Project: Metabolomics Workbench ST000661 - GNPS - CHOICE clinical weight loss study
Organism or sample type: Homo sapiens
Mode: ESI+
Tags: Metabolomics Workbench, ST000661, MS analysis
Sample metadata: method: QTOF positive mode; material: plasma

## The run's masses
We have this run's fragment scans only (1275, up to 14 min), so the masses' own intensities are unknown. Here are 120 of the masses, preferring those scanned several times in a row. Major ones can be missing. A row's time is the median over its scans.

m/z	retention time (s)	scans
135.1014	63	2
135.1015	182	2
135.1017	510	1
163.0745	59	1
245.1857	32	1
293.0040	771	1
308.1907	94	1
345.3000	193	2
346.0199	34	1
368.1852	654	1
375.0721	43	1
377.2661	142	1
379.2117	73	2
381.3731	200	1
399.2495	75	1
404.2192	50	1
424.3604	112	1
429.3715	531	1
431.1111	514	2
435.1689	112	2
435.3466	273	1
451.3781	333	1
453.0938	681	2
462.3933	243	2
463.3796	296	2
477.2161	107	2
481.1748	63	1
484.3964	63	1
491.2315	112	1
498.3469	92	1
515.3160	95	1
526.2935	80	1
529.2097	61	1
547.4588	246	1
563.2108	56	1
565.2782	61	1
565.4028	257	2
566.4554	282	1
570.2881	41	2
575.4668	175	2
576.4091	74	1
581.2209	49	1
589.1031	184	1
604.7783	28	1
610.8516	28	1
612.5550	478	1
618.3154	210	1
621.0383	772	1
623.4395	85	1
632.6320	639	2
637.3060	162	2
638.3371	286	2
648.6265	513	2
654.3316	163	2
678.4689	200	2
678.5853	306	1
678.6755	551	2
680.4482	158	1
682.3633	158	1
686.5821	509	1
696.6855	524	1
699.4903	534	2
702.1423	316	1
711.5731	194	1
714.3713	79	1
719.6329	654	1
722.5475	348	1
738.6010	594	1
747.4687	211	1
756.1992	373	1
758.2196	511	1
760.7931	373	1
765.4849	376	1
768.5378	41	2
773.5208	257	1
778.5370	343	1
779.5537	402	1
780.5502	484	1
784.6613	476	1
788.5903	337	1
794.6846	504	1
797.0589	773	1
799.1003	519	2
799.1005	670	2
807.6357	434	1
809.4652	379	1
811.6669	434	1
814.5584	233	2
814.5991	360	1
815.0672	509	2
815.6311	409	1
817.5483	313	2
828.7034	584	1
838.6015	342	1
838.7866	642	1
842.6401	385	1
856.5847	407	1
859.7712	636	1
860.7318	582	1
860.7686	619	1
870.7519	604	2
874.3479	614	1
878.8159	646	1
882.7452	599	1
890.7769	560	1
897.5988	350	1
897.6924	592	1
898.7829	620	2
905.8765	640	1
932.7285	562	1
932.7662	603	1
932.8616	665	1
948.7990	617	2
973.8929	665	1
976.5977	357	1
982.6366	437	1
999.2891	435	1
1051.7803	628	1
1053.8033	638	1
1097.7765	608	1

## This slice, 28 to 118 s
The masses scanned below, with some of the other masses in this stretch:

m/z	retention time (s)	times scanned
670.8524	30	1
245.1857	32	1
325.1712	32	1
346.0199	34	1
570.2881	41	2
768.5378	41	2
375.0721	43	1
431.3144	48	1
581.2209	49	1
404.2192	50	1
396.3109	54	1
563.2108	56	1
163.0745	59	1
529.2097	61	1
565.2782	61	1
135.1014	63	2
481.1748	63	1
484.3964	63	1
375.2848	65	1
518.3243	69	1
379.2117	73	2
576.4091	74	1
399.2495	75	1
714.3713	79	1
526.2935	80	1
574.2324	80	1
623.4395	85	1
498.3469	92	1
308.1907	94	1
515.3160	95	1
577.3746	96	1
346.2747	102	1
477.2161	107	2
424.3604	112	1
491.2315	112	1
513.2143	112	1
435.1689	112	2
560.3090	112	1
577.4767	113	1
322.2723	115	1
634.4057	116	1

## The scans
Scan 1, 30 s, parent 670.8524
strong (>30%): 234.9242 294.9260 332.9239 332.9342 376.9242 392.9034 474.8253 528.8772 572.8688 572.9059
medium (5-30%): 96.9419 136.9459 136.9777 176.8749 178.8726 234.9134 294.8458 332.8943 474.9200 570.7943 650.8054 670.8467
Likely inorganic or metal-containing ion. Estimated probability 0.65.

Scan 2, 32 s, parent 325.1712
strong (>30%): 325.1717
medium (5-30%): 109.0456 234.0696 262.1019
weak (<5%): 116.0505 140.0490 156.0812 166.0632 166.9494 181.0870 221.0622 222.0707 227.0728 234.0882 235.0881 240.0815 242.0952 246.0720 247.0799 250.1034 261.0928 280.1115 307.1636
Assigned ions: 262.1019 C18H13FN+, 109.0456 C7H6F+. [M+H]+ of Citalopram (C20H21FN2O); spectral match. CN(C)CCCC1(c2ccc(F)cc2)OCc2cc(C#N)ccc21. Class: Benzenoids > Benzene and substituted derivatives.

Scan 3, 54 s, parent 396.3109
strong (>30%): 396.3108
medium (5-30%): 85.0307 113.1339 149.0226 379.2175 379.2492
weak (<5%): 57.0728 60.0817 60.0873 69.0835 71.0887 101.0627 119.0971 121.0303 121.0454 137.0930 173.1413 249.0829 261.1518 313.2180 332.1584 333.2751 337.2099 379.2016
Peaks explained: 149.0226 C8H5O3+, 60.0817 C3H10N+. Ion formula probably C23H42NO4+.

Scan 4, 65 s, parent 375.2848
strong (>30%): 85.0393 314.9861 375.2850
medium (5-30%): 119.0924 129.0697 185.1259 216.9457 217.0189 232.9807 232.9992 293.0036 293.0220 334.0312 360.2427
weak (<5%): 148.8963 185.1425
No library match. No confident formula. Small ions: 129.0697 C10H9+, 85.0393 C3H5N2O+.

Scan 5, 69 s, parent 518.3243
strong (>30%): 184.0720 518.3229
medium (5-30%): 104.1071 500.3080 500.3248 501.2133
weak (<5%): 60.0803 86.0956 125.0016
Assigned ions: 104.1071 C5H14NO+, 86.0956 C5H12N+, 60.0803 C3H10N+. Fragments are those of a lysophosphatidylcholine. Mass fits LPC 18:3, C26H48NO7P, as [M+H]+.

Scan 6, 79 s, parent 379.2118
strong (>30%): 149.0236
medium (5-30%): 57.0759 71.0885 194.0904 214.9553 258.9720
Likely formula C21H30O6 ([M+H]+, ion C21H31O6+). Estimated probability 0.82. Class: Benzene and substituted derivatives. This scan alone may not settle the call.

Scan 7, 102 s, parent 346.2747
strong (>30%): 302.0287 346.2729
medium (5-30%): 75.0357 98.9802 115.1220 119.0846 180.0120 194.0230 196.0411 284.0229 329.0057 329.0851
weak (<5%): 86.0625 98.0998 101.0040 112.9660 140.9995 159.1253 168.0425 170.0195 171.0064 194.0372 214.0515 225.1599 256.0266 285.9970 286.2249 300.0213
Ion formula probably C22H36NO2+. This scan alone may not settle the call.

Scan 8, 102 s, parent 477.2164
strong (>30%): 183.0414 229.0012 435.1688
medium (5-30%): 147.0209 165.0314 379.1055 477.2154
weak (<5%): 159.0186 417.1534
Peaks explained: 435.1688 C19H33O7P2+, 379.1055 C15H25O7P2+, 165.0314 C5H10O4P+, 147.0209 C5H8O3P+. Ion formula probably C22H39O7P2+. Estimated probability 0.74. Class: Benzene and substituted derivatives.

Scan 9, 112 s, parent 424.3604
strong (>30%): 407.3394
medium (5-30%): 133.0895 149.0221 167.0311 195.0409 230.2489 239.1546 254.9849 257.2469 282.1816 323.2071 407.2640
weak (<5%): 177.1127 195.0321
Tentatively Laureth-5, CCCCCCCCCCCCOCCOCCOCCOCCOCCO or a related isomer (C22H46O6, [M+NH4]+). This scan alone may not settle the call. Estimated probability 0.65.

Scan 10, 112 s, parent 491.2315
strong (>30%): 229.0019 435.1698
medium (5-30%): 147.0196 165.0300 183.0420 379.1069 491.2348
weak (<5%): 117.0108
Peaks explained: 435.1698 C19H33O7P2+, 229.0019 C5H11O6P2+. Ion formula probably C23H41O7P2+. Estimated probability 0.59. Class: Benzene and substituted derivatives.

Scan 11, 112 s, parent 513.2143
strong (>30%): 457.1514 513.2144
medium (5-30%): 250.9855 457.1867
Ion formula probably C28H33O9+. This scan alone may not settle the call. Estimated probability 0.53.
Ranked candidates for C28H32O9 [M+H]+: COc1c(O)cc2oc(-c3cc(CCC(C)COC=O)c4c(c3)CCC(C)(C)O4)c(OC)c(=O)c2c1O (0.23); not listed (0.77)

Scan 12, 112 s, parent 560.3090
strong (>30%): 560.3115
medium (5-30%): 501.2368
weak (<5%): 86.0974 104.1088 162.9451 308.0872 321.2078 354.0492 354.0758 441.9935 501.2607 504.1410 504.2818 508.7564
Tentatively the lipid LPC 18:1 (C26H52NO7P, [M+K]+). This scan alone may not settle the call. Estimated probability 0.68.

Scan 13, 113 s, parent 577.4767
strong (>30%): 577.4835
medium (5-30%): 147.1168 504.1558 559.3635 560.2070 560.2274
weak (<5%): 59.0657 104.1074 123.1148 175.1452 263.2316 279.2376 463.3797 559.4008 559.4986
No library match. No confident formula. Small ions: 147.1168 C11H15+, 104.1074 C5H14NO+.

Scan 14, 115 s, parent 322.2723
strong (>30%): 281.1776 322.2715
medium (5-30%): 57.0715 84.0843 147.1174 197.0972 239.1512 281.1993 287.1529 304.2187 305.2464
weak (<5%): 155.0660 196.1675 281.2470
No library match. No confident formula. Neutral losses: NH3 to 305.2464.

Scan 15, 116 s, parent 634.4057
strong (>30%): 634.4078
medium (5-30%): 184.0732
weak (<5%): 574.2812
Tentatively the lipid PC 24:2;O (C32H60NO9P, [M+H]+). Estimated probability 0.85.

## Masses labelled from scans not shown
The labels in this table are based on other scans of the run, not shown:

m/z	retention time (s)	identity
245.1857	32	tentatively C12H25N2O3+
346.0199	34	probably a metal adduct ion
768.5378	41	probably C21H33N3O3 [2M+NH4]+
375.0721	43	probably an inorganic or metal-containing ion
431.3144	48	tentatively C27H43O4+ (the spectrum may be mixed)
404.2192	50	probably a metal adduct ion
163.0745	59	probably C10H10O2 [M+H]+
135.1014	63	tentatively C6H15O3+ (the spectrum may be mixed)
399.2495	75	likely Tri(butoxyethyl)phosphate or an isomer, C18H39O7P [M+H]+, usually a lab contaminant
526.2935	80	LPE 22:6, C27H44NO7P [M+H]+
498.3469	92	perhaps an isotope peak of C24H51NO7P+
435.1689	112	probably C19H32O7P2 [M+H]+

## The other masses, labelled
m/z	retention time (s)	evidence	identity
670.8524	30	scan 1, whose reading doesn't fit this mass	unknown
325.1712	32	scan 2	putatively Citalopram, C20H21FN2O [M+H]+
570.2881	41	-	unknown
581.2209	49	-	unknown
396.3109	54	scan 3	tentatively C23H42NO4+
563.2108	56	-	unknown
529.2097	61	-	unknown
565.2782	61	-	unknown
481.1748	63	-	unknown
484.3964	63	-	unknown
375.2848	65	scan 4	unknown
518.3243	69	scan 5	LPC 18:3, C26H48NO7P [M+H]+
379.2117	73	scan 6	probably C21H30O6 [M+H]+
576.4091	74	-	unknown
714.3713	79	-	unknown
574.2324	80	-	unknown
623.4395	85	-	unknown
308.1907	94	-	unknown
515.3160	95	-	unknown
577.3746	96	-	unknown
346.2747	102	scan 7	tentatively C22H36NO2+
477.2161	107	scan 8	tentatively C22H39O7P2+
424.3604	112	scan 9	tentatively Laureth-5 or an isomer, C22H46O6 [M+NH4]+, usually a lab contaminant
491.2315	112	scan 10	tentatively C23H41O7P2+
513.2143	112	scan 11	tentatively C28H33O9+
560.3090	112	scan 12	tentatively LPC 18:1, C26H52NO7P [M+K]+
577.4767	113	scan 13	unknown
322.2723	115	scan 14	unknown
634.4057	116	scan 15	tentatively PC 24:2;O, C32H60NO9P [M+H]+